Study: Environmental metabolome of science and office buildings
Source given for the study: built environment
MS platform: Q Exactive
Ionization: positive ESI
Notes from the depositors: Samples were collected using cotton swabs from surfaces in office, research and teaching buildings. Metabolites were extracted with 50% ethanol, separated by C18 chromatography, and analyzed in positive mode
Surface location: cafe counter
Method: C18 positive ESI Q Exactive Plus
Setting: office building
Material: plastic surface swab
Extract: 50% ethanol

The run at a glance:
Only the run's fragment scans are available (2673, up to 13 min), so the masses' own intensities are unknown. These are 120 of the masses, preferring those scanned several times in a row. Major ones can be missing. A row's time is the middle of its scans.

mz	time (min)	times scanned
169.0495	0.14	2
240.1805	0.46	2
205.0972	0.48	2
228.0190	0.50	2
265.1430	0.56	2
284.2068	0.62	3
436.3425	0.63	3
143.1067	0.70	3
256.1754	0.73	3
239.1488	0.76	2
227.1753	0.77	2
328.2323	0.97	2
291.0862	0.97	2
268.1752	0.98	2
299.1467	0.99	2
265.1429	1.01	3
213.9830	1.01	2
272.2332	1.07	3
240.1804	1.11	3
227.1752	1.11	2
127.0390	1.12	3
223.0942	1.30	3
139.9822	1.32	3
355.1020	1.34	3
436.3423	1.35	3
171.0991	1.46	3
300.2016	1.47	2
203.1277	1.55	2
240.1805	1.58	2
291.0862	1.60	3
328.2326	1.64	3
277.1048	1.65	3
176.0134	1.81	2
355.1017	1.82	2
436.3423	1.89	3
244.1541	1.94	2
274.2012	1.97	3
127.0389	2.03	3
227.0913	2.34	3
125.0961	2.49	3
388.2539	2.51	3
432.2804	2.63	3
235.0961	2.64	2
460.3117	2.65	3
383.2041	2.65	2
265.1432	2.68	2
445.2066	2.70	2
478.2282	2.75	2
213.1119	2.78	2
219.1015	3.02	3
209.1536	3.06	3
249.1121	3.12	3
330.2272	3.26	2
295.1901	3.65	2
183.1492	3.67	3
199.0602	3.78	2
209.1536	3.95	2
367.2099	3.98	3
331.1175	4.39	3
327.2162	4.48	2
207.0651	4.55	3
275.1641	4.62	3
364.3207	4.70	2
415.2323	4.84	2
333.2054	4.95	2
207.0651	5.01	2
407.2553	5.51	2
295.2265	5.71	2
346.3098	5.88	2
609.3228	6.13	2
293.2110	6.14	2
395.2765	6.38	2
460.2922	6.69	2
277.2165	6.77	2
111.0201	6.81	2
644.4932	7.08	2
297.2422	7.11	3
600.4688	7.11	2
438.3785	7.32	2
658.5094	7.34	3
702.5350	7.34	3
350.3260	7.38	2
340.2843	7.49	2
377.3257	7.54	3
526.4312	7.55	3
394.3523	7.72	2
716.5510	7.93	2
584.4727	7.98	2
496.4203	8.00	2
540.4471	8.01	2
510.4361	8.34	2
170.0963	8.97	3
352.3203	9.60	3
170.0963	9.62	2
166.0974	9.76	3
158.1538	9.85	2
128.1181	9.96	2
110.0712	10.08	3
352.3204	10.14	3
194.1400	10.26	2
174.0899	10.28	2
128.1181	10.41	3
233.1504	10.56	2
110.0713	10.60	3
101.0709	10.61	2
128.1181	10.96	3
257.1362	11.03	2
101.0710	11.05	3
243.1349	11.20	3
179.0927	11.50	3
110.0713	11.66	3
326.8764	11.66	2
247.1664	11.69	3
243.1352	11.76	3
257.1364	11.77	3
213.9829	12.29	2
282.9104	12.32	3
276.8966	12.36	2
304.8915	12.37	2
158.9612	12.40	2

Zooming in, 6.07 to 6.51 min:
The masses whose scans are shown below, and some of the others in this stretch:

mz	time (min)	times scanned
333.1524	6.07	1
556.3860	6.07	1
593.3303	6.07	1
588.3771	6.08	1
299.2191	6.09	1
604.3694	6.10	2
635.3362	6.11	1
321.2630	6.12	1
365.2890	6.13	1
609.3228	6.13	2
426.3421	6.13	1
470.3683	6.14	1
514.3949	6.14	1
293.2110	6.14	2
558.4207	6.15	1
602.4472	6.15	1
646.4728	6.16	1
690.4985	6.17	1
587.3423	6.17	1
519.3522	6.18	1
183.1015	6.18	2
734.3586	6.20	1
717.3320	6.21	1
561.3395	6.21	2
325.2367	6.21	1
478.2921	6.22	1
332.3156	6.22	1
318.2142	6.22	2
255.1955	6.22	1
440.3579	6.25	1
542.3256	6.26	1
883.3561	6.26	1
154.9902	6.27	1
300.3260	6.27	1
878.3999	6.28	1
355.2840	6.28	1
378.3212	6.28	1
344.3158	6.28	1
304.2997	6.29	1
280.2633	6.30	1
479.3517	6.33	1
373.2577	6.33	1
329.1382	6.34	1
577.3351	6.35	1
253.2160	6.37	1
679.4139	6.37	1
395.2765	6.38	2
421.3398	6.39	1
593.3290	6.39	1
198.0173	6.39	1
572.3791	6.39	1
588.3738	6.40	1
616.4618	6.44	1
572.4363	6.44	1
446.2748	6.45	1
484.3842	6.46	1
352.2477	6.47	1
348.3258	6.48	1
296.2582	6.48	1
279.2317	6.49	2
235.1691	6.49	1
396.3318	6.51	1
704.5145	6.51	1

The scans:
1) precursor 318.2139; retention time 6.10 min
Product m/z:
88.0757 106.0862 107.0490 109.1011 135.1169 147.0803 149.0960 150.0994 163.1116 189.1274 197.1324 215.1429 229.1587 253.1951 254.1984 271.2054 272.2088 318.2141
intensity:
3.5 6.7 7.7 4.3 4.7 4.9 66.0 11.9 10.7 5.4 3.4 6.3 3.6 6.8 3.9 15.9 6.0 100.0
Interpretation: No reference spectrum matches. Formula: undetermined. By mass alone: 163.1116 C11H15O+, 149.0960 C10H13O+, 135.1169 C10H15+, 109.1011 C8H13+, 107.0490 C7H7O+, 106.0862 C4H12NO2+, 88.0757 C4H10NO+.

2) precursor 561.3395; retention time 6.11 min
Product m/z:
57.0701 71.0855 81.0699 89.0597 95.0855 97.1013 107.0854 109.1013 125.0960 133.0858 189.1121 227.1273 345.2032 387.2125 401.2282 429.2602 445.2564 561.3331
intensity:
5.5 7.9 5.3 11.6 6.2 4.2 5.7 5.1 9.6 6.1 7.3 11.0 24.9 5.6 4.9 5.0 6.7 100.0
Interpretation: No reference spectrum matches. Formula: undetermined. By mass alone: 133.0858 C6H13O3+, 125.0960 C8H13O+, 109.1013 C8H13+, 107.0854 C8H11+, 97.1013 C7H13+, 95.0855 C7H11+, 89.0597 C4H9O2+, 81.0699 C6H9+, 71.0855 C5H11+, 57.0701 C4H9+. Commonly read as 133.0858 (polyethylene glycol unit), 89.0597 (polyethylene glycol unit), though other structures fit.

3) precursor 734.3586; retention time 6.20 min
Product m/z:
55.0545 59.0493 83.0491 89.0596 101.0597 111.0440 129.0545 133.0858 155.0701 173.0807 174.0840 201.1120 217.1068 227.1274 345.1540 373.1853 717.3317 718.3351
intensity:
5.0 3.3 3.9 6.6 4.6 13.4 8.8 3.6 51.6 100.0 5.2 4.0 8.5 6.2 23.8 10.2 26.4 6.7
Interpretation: C34H56NO16+; most likely C34H52O16 as [M+NH4]+. No structure assigned. (p = 0.99).
Peak formulas, by exact mass: m/z 55.0545 C4H7+; m/z 89.0596 C4H9O2+; m/z 101.0597 C5H9O2+; m/z 111.0440 C6H7O2+; m/z 129.0545 C6H9O3+; m/z 155.0701 C8H11O3+; m/z 173.0807 C8H13O4+; m/z 217.1068 C10H17O5+; m/z 227.1274 C12H19O4+; m/z 345.1540 C16H25O8+; m/z 373.1853 C18H29O8+; m/z 717.3317 C34H53O16+ loss of NH3

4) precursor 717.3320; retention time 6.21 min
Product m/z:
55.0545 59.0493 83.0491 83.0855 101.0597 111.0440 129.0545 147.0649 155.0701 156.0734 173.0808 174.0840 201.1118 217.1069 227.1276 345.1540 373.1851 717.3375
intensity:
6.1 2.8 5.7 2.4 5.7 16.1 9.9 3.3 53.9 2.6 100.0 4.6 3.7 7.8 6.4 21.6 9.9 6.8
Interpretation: Comes out with scan 3, and the two masses fit one molecule, C34H52O16, as [M+NH4]+ there and [M+H]+ here. That would make the ion C34H53O16+.
Peak formulas, by exact mass: m/z 55.0545 C4H7+; m/z 83.0491 C5H7O+; m/z 101.0597 C5H9O2+; m/z 111.0440 C6H7O2+; m/z 129.0545 C6H9O3+; m/z 155.0701 C8H11O3+; m/z 173.0808 C8H13O4+; m/z 217.1069 C10H17O5+; m/z 227.1276 C12H19O4+; m/z 345.1540 C16H25O8+; m/z 373.1851 C18H29O8+; m/z 717.3375 precursor
Structure candidates for C34H52O16 [M+H]+, most likely first: O=C(O)C1CCCCC1C(=O)OCC(COCC(CO)(CO)CO)(COC(=O)C1CCCCC1C(=O)O)COC(=O)C1CCCCC1C(=O)O (0.15); other (0.85)

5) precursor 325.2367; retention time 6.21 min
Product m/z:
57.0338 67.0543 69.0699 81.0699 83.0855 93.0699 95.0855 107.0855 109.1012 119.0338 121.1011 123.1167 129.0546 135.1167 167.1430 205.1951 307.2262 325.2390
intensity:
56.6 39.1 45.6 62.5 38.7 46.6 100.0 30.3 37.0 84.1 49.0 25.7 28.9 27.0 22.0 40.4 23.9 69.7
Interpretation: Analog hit: MG 16:1 | [M+H-H2O]+ | delta +13.9793 | +O -H2. Ion formula C19H33O4+. Probably CH2 oxidized to a carbonyl; the site is not known. The link is tentative.
Peak formulas, by exact mass: m/z 57.0338 C3H5O+; m/z 67.0543 C5H7+; m/z 69.0699 C5H9+; m/z 81.0699 C6H9+; m/z 83.0855 C6H11+; m/z 93.0699 C7H9+; m/z 95.0855 C7H11+; m/z 107.0855 C8H11+; m/z 109.1012 C8H13+; m/z 121.1011 C9H13+; m/z 123.1167 C9H15+; m/z 135.1167 C10H15+ loss of C9H18O4; m/z 167.1430 C11H19O+ loss of C8H14O3; m/z 325.2390 precursor

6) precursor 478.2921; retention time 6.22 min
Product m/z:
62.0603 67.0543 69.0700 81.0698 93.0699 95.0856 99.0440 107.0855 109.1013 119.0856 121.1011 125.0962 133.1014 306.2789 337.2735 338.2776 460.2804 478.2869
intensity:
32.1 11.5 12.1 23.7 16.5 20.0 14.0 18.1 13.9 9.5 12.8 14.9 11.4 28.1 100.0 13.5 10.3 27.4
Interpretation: LPE 18:2, C23H44NO7P, [M+H]+; lysophosphatidylethanolamine by its class-specific fragments.
Peak formulas, by exact mass: m/z 62.0603 C2H8NO+; m/z 67.0543 C5H7+; m/z 69.0700 C5H9+; m/z 81.0698 C6H9+; m/z 93.0699 C7H9+; m/z 95.0856 C7H11+; m/z 99.0440 C5H7O2+; m/z 107.0855 C8H11+; m/z 109.1013 C8H13+; m/z 119.0856 C9H11+; m/z 121.1011 C9H13+; m/z 125.0962 C8H13O+; m/z 133.1014 C10H13+; m/z 306.2789 C20H36NO+ loss of C3H9O6P; m/z 337.2735 C21H37O3+ loss of C2H8NO4P; m/z 460.2804 C23H43NO6P+ loss of H2O; m/z 478.2869 precursor

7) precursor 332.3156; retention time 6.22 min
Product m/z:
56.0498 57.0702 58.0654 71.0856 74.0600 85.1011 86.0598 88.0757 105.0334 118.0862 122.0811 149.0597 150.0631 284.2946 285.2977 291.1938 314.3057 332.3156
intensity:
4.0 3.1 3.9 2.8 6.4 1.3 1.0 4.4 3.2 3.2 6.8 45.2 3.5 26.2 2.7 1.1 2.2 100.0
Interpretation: Tentative composition C19H42NO3+.

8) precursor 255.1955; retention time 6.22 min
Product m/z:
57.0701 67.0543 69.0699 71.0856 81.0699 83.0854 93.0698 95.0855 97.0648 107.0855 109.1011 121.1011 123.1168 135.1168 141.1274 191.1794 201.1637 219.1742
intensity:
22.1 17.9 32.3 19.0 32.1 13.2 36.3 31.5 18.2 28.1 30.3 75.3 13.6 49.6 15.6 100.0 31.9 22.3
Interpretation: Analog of FA 14:1; mass difference +27.9949, +CO. That gives C15H26O3 ([M+H]+). The link is tentative.
Peak formulas, by exact mass: m/z 57.0701 C4H9+ loss of C11H18O3; m/z 67.0543 C5H7+ loss of C10H20O3; m/z 69.0699 C5H9+ loss of C10H18O3; m/z 71.0856 C5H11+ loss of C10H16O3; m/z 81.0699 C6H9+ loss of C9H18O3; m/z 83.0854 C6H11+ loss of C9H16O3; m/z 93.0698 C7H9+ loss of C8H18O3; m/z 95.0855 C7H11+ loss of C8H16O3; m/z 97.0648 C6H9O+ loss of C9H18O2; m/z 107.0855 C8H11+ loss of C7H16O3; m/z 109.1011 C8H13+ loss of C7H14O3; m/z 121.1011 C9H13+ loss of C6H14O3; m/z 123.1168 C9H15+ loss of C6H12O3; m/z 135.1168 C10H15+ loss of C5H12O3; m/z 191.1794 C14H23+ loss of CH2O2 + H2O; m/z 219.1742 C15H23O+ loss of 2 H2O

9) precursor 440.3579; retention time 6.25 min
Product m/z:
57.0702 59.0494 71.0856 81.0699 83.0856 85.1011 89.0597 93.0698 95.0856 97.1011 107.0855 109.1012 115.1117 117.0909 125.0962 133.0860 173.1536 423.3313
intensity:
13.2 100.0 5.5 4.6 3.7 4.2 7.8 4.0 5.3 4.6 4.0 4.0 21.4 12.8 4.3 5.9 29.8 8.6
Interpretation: C22H50NO7+; most likely C22H46O7 as [M+NH4]+. No structure assigned. (p = 0.94). Likely class: Organooxygen compounds.
Peak formulas, by exact mass: m/z 57.0702 C4H9+; m/z 59.0494 C3H7O+; m/z 71.0856 C5H11+; m/z 81.0699 C6H9+; m/z 85.1011 C6H13+; m/z 89.0597 C4H9O2+; m/z 95.0856 C7H11+; m/z 97.1011 C7H13+; m/z 109.1012 C8H13+; m/z 115.1117 C7H15O+; m/z 117.0909 C6H13O2+; m/z 125.0962 C8H13O+; m/z 133.0860 C6H13O3+; m/z 173.1536 C10H21O2+; m/z 423.3313 C22H47O7+ loss of NH3
Structure candidates for C22H46O7 [M+NH4]+, most likely first: CCCCOCC(C)OCC(C)OCC(C)OCC(C)OCC(C)OCC(C)O (0.22); CCCCOC(C)COC(C)COC(C)COC(C)COC(C)COC(C)CO (0.12); other (0.66)

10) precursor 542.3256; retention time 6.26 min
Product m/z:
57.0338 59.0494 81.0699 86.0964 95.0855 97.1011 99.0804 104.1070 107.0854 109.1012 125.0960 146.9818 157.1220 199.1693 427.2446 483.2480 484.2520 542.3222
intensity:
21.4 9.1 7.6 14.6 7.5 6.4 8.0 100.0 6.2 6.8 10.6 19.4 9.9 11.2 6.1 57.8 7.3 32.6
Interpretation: A weak lead: LPC 20:5, C28H48NO7P, [M+H]+. This scan alone may not settle the call. (p = 0.59).
Peak formulas, by exact mass: m/z 57.0338 C3H5O+; m/z 59.0494 C3H7O+; m/z 81.0699 C6H9+; m/z 86.0964 C5H12N+; m/z 95.0855 C7H11+; m/z 97.1011 C7H13+; m/z 99.0804 C6H11O+; m/z 104.1070 C5H14NO+; m/z 107.0854 C8H11+; m/z 109.1012 C8H13+; m/z 125.0960 C8H13O+; m/z 157.1220 C9H17O2+; m/z 199.1693 C12H23O2+; m/z 542.3222 precursor

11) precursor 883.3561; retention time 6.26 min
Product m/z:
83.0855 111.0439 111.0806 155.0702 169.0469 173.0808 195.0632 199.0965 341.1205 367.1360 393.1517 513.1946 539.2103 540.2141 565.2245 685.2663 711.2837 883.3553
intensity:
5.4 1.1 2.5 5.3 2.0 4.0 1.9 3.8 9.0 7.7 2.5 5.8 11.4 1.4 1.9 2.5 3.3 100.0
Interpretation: C40H60NaO20+; most likely C40H60O20 as [M+Na]+. No structure assigned. (p = 0.77).
Peak formulas, by exact mass: m/z 83.0855 C6H11+; m/z 111.0439 C6H7O2+; m/z 111.0806 C7H11O+; m/z 155.0702 C8H11O3+; m/z 169.0469 C6H10NaO4+; m/z 173.0808 C8H13O4+; m/z 195.0632 C8H12NaO4+; m/z 199.0965 C10H15O4+; m/z 341.1205 C14H22NaO8+; m/z 367.1360 C16H24NaO8+; m/z 393.1517 C18H26NaO8+; m/z 565.2245 C26H38NaO12+; m/z 685.2663 C30H46NaO16+ loss of C10H14O4; m/z 883.3553 precursor
Structure candidates for C40H60O20 [M+Na]+, most likely first: O=C1CCCCC(=O)OCCOC(=O)CCCCC(=O)OCCOC(=O)CCCCC(=O)OCCOC(=O)CCCCC(=O)OCCOC(=O)CCCCC(=O)OCCO1 (in silico) (0.12); other (0.88)

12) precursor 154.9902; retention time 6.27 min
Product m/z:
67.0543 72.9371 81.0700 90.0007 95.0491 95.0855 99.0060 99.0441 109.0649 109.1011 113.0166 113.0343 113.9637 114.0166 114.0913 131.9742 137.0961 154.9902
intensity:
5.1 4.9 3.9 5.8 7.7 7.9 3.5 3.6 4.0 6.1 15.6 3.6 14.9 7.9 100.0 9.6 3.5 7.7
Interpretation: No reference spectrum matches. Formula: undetermined.

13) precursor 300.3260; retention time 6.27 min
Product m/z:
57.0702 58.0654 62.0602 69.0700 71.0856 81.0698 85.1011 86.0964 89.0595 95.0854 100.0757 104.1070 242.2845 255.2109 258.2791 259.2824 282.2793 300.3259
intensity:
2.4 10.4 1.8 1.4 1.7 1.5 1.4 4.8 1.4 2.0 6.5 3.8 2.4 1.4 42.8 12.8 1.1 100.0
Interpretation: Composition C19H42NO+; not identified further. (p = 0.97). Likely class: Organonitrogen compounds.
Peak formulas, by exact mass: m/z 57.0702 C4H9+; m/z 58.0654 C3H8N+; m/z 62.0602 C2H8NO+; m/z 86.0964 C5H12N+; m/z 95.0854 C7H11+; m/z 104.1070 C5H14NO+ loss of C14H28; m/z 242.2845 C16H36N+ loss of C3H6O; m/z 258.2791 C16H36NO+ loss of C3H6; m/z 300.3259 precursor
Structure candidates for C19H42NO [M]+, most likely first: 2-hydroxypropyl-dimethyl-tetradecylazanium, CCCCCCCCCCCCCC[N+](C)(C)CC(C)O (0.19); other (0.81)

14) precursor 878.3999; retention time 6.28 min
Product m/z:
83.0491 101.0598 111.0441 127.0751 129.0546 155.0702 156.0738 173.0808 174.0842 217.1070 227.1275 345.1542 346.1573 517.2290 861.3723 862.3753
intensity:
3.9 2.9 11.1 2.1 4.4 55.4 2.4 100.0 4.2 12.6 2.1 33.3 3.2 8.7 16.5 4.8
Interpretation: Comes out with scan 11, and together they fit one molecule, C40H60O20, as [M+Na]+ there and [M+NH4]+ here. The ion is then C40H64NO20+.
Peak formulas, by exact mass: m/z 111.0441 C6H7O2+; m/z 129.0546 C6H9O3+; m/z 155.0702 C8H11O3+; m/z 173.0808 C8H13O4+; m/z 217.1070 C10H17O5+; m/z 345.1542 C16H25O8+; m/z 517.2290 C24H37O12+; m/z 861.3723 C40H61O20+ loss of NH3

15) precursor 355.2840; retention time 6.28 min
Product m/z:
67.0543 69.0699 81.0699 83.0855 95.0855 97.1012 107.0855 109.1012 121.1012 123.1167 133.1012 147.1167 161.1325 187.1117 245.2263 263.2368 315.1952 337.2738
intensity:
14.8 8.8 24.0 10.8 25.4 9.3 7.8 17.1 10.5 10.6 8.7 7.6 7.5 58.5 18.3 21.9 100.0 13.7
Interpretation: Composition C21H39O4+; not identified further. (p = 1.00).
Peak formulas, by exact mass: m/z 67.0543 C5H7+; m/z 69.0699 C5H9+; m/z 81.0699 C6H9+; m/z 83.0855 C6H11+; m/z 95.0855 C7H11+; m/z 97.1012 C7H13+; m/z 107.0855 C8H11+; m/z 109.1012 C8H13+; m/z 121.1012 C9H13+; m/z 123.1167 C9H15+; m/z 133.1012 C10H13+; m/z 147.1167 C11H15+; m/z 161.1325 C12H17+; m/z 187.1117 C13H15O+; m/z 245.2263 C18H29+; m/z 263.2368 C18H31O+ loss of C3H8O3; m/z 337.2738 C21H37O3+ loss of H2O

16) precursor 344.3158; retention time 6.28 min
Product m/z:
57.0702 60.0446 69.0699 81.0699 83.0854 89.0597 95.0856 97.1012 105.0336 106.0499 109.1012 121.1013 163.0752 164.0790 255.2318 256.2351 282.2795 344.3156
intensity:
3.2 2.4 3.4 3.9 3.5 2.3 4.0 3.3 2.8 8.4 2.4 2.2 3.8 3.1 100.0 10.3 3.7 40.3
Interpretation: C20H42NO3+; most likely C20H42NO3 as [M]+. No structure assigned. (p = 0.73).
Peak formulas, by exact mass: m/z 106.0499 C3H8NO3+; m/z 255.2318 C16H31O2+ loss of C4H11NO; m/z 344.3156 precursor
Structure candidates for C20H42NO3 [M]+, most likely first: CCCCCCCCCCCCCC(=O)OCC[N+](C)(C)CCO (in silico) (0.13); other (0.87)

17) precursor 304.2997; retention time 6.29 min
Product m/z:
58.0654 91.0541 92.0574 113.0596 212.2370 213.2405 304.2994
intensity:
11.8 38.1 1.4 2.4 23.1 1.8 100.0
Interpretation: Benzododecinium, CCCCCCCCCCCC[N+](C)(C)Cc1ccccc1 or a close isomer (C21H38N, [M]+). (p = 0.97). Likely class: Benzene and substituted derivatives.
Peak formulas, by exact mass: m/z 58.0654 C3H8N+; m/z 91.0541 C7H7+; m/z 212.2370 C14H30N+ loss of C7H8; m/z 304.2994 precursor

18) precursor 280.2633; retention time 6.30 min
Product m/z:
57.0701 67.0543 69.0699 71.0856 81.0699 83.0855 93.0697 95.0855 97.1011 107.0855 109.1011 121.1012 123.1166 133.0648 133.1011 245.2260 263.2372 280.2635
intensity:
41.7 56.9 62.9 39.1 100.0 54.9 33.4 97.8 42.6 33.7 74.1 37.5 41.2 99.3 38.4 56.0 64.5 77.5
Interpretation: Likely the lipid FA 18:2 amide (C18H33NO, [M+H]+). (p = 0.75).
Peak formulas, by exact mass: m/z 57.0701 C4H9+; m/z 67.0543 C5H7+; m/z 69.0699 C5H9+; m/z 71.0856 C5H11+; m/z 81.0699 C6H9+ loss of C12H25NO; m/z 83.0855 C6H11+ loss of C12H23NO; m/z 93.0697 C7H9+ loss of C11H25NO; m/z 95.0855 C7H11+ loss of C11H23NO; m/z 97.1011 C7H13+ loss of C11H21NO; m/z 107.0855 C8H11+ loss of C10H23NO; m/z 109.1011 C8H13+ loss of C10H21NO; m/z 121.1012 C9H13+ loss of C9H21NO; m/z 123.1166 C9H15+ loss of C9H19NO; m/z 133.1011 C10H13+; m/z 245.2260 C18H29+ loss of H2O + NH3; m/z 263.2372 C18H31O+ loss of NH3; m/z 280.2635 precursor

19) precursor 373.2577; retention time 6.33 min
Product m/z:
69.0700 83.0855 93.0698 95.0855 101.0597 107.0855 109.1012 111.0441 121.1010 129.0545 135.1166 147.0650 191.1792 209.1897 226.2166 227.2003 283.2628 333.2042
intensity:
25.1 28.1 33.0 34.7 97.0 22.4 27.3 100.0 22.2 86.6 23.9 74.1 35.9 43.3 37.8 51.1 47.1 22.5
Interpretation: C20H37O6+; most likely C20H36O6 as [M+H]+. No structure assigned. (p = 0.97).
Peak formulas, by exact mass: m/z 69.0700 C5H9+; m/z 83.0855 C6H11+; m/z 93.0698 C7H9+; m/z 95.0855 C7H11+; m/z 101.0597 C5H9O2+; m/z 107.0855 C8H11+; m/z 109.1012 C8H13+; m/z 111.0441 C6H7O2+; m/z 121.1010 C9H13+; m/z 129.0545 C6H9O3+; m/z 135.1166 C10H15+; m/z 147.0650 C6H11O4+; m/z 191.1792 C14H23+ loss of C6H14O6; m/z 209.1897 C14H25O+ loss of C6H12O5; m/z 227.2003 C14H27O2+ loss of C6H10O4; m/z 283.2628 C18H35O2+ loss of C2H2O4

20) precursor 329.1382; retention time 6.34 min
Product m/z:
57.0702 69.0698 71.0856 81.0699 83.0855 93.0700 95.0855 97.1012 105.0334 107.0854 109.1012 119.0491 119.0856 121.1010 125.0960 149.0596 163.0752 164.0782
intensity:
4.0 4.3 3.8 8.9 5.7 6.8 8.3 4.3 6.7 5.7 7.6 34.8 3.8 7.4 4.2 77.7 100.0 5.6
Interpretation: Composition C19H21O5+; not identified further. (p = 1.00). Likely class: Benzene and substituted derivatives.
Peak formulas, by exact mass: m/z 57.0702 C4H9+; m/z 69.0698 C5H9+; m/z 81.0699 C6H9+; m/z 83.0855 C6H11+; m/z 93.0700 C7H9+; m/z 95.0855 C7H11+; m/z 97.1012 C7H13+; m/z 105.0334 C7H5O+; m/z 107.0854 C8H11+; m/z 109.1012 C8H13+; m/z 119.0491 C8H7O+; m/z 121.1010 C9H13+; m/z 125.0960 C8H13O+; m/z 149.0596 C9H9O2+ loss of C10H12O3; m/z 163.0752 C10H11O2+ loss of C9H10O3

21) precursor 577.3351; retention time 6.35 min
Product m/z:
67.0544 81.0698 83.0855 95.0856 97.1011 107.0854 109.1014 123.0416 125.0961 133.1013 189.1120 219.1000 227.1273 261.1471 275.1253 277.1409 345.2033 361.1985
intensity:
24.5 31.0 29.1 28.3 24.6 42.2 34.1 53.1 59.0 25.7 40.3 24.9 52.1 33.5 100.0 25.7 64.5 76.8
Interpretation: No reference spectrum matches. Tentative formulas, best first: C30H50NaO9+ 0.24. By mass alone: 133.1013 C10H13+, 125.0961 C8H13O+, 109.1014 C8H13+, 107.0854 C8H11+, 97.1011 C7H13+, 95.0856 C7H11+, 83.0855 C6H11+, 81.0698 C6H9+, 67.0544 C5H7+.

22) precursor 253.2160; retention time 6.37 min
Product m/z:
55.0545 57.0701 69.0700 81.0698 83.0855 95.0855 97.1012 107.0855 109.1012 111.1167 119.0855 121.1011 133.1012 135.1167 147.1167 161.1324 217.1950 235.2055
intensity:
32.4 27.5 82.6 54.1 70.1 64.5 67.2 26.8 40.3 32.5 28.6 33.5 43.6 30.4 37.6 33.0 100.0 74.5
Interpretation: Composition C16H29O2+; not identified further. (p = 1.00).
Peak formulas, by exact mass: m/z 55.0545 C4H7+ loss of C12H22O2; m/z 57.0701 C4H9+ loss of C12H20O2; m/z 69.0700 C5H9+ loss of C11H20O2; m/z 81.0698 C6H9+ loss of C10H20O2; m/z 83.0855 C6H11+ loss of C10H18O2; m/z 95.0855 C7H11+ loss of C9H18O2; m/z 97.1012 C7H13+ loss of C9H16O2; m/z 107.0855 C8H11+ loss of C8H18O2; m/z 109.1012 C8H13+ loss of C8H16O2; m/z 111.1167 C8H15+ loss of C8H14O2; m/z 119.0855 C9H11+; m/z 121.1011 C9H13+ loss of C7H16O2; m/z 133.1012 C10H13+; m/z 135.1167 C10H15+ loss of C6H14O2; m/z 217.1950 C16H25+ loss of 2 H2O; m/z 235.2055 C16H27O+ loss of H2O

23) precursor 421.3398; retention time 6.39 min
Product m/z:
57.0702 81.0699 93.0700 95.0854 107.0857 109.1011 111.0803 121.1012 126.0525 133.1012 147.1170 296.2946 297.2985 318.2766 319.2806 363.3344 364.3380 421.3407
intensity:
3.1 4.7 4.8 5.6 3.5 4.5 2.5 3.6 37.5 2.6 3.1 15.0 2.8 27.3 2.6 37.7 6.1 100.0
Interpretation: [M+Na]+ of C23H46N2O3; a weak lead is pendecamaine, CCCCCCCCCCCCCCCC(=O)NCCC[N+](C)(C)CC(=O)[O-] or something close to it. (p = 0.53).
Peak formulas, by exact mass: m/z 57.0702 C4H9+; m/z 81.0699 C6H9+; m/z 93.0700 C7H9+; m/z 95.0854 C7H11+; m/z 107.0857 C8H11+; m/z 109.1011 C8H13+; m/z 111.0803 C7H11O+; m/z 121.1012 C9H13+; m/z 126.0525 C4H9NNaO2+; m/z 133.1012 C10H13+; m/z 147.1170 C11H15+; m/z 296.2946 C19H38NO+ loss of C4H8NNaO2; m/z 318.2766 C19H37NNaO+ loss of C4H9NO2; m/z 363.3344 C21H44N2NaO+ loss of C2H2O2; m/z 421.3407 precursor

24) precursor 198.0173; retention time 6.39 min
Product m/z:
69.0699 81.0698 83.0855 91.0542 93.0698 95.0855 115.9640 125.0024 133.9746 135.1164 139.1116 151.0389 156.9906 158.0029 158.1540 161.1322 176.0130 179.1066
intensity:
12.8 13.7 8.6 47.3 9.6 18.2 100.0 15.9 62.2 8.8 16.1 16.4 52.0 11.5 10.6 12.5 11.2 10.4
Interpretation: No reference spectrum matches. Formula: undetermined.

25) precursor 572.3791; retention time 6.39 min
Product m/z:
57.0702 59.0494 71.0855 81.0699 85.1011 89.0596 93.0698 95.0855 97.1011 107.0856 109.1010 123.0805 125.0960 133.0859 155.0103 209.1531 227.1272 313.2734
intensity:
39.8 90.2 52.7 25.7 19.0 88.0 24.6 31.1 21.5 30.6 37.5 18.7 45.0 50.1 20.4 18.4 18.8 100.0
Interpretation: Tentative composition C30H54NO9+. The call may need more than this one scan. (p = 0.69).
Peak formulas, by exact mass: m/z 57.0702 C4H9+; m/z 59.0494 C3H7O+; m/z 71.0855 C5H11+; m/z 81.0699 C6H9+; m/z 85.1011 C6H13+; m/z 89.0596 C4H9O2+; m/z 93.0698 C7H9+; m/z 95.0855 C7H11+; m/z 97.1011 C7H13+; m/z 107.0856 C8H11+; m/z 109.1010 C8H13+; m/z 123.0805 C8H11O+; m/z 125.0960 C8H13O+; m/z 133.0859 C6H13O3+; m/z 209.1531 C13H21O2+; m/z 227.1272 C12H19O4+; m/z 313.2734 C19H37O3+

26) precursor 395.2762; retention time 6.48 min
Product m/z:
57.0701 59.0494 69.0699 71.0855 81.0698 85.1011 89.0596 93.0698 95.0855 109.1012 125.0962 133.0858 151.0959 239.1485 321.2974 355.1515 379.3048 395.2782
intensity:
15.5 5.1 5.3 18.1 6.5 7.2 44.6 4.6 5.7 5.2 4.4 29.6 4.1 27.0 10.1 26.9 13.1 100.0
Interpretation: Tentative composition C21H40NaO5+. (p = 0.56).
Peak formulas, by exact mass: m/z 57.0701 C4H9+; m/z 59.0494 C3H7O+; m/z 69.0699 C5H9+; m/z 71.0855 C5H11+; m/z 81.0698 C6H9+; m/z 85.1011 C6H13+; m/z 93.0698 C7H9+; m/z 95.0855 C7H11+; m/z 109.1012 C8H13+; m/z 125.0962 C8H13O+; m/z 151.0959 C6H15O4+; m/z 395.2782 precursor

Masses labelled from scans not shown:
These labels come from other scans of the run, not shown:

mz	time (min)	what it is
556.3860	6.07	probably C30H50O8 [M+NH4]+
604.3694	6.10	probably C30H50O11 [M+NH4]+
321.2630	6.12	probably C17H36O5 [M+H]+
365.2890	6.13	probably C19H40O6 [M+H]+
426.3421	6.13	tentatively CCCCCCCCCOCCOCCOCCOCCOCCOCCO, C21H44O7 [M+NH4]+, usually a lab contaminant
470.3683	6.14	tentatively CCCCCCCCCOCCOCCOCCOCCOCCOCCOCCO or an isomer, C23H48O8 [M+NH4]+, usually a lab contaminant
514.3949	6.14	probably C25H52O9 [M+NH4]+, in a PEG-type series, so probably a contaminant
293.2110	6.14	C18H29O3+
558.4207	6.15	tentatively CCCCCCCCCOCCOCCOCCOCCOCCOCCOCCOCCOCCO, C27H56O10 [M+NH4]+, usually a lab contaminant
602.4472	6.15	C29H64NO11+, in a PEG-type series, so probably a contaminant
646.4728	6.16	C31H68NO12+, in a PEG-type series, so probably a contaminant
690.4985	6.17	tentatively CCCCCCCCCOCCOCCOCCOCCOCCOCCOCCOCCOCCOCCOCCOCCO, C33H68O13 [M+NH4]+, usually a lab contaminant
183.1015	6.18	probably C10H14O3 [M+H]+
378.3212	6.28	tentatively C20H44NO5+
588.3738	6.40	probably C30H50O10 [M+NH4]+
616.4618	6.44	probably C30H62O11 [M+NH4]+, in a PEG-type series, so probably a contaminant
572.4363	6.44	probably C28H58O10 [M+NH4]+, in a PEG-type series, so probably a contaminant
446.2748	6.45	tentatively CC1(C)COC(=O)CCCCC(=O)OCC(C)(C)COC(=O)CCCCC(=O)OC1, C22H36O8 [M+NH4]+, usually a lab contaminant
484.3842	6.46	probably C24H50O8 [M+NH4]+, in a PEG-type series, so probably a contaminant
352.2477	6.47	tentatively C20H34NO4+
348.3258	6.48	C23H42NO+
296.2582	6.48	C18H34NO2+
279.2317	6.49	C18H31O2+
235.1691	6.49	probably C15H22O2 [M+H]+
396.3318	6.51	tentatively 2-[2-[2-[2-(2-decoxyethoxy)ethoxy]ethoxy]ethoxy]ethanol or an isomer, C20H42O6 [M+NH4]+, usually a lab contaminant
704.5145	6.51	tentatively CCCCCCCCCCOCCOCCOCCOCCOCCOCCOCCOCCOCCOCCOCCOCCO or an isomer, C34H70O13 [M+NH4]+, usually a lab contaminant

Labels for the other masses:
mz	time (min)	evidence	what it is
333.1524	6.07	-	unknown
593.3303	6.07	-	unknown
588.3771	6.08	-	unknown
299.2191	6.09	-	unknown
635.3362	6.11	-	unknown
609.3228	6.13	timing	probably [M+Na]+ of the molecule that gives 604.3694 (C30H50O11)
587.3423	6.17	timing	probably [M+H]+ of the molecule that gives 604.3694 (C30H50O11)
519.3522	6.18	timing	probably [M+Na]+ of the molecule that gives 514.3949 (C25H52O9), in a PEG-type series, so probably a contaminant
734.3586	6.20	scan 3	probably C34H52O16 [M+NH4]+
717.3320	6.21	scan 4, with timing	probably [M+H]+ of the molecule that gives 734.3586 (C34H52O16)
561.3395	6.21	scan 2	unknown
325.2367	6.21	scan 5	C19H33O4+
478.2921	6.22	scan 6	LPE 18:2, C23H44NO7P [M+H]+
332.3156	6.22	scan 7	tentatively C19H42NO3+
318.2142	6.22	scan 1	unknown
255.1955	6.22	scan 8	probably C15H26O3 [M+H]+
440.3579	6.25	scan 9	probably C22H46O7 [M+NH4]+, in a PEG-type series, so probably a contaminant
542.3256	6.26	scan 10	tentatively LPC 20:5, C28H48NO7P [M+H]+
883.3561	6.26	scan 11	probably C40H60O20 [M+Na]+
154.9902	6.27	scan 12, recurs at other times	unknown (perhaps background, or a peak's tail)
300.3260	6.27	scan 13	C19H42NO+
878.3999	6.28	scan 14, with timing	probably [M+NH4]+ of the molecule that gives 883.3561 (C40H60O20)
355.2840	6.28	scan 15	C21H39O4+
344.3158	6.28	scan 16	probably C20H42NO3 [M]+
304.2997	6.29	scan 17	Benzododecinium or an isomer, C21H38N [M]+, usually a lab contaminant
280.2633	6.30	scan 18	likely FA 18:2 amide, C18H33NO [M+H]+
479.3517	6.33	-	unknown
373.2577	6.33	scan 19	probably C20H36O6 [M+H]+
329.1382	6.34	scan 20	C19H21O5+
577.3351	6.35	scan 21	unknown
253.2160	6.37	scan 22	C16H29O2+
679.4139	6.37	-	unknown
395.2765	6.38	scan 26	tentatively C21H40NaO5+
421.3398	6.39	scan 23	tentatively pendecamaine or an isomer, C23H46N2O3 [M+Na]+, usually a lab contaminant
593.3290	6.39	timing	probably [M+Na]+ of the molecule that gives 588.3738 (C30H50O10)
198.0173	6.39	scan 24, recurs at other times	unknown (perhaps background, or a peak's tail)
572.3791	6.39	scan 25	tentatively C30H54NO9+

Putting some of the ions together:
- At 6.10 min, 3 masses probably come from one molecule, C30H50O11: 604.3694 [M+NH4]+, 587.3423 [M+H]+ and 609.3228 [M+Na]+.
- At 6.14 min, 2 masses probably come from one molecule, C25H52O9, in a PEG-type series, so probably a contaminant: 514.3949 [M+NH4]+ and 519.3522 [M+Na]+.
- At 6.20 min, 2 masses probably come from one molecule, C34H52O16: 734.3586 [M+NH4]+ and 717.3320 [M+H]+.
- At 6.26 min, 2 masses probably come from one molecule, C40H60O20: 883.3561 [M+Na]+ and 878.3999 [M+NH4]+.
- At 6.40 min, 2 masses probably come from one molecule, C30H50O10: 588.3738 [M+NH4]+ and 593.3290 [M+Na]+.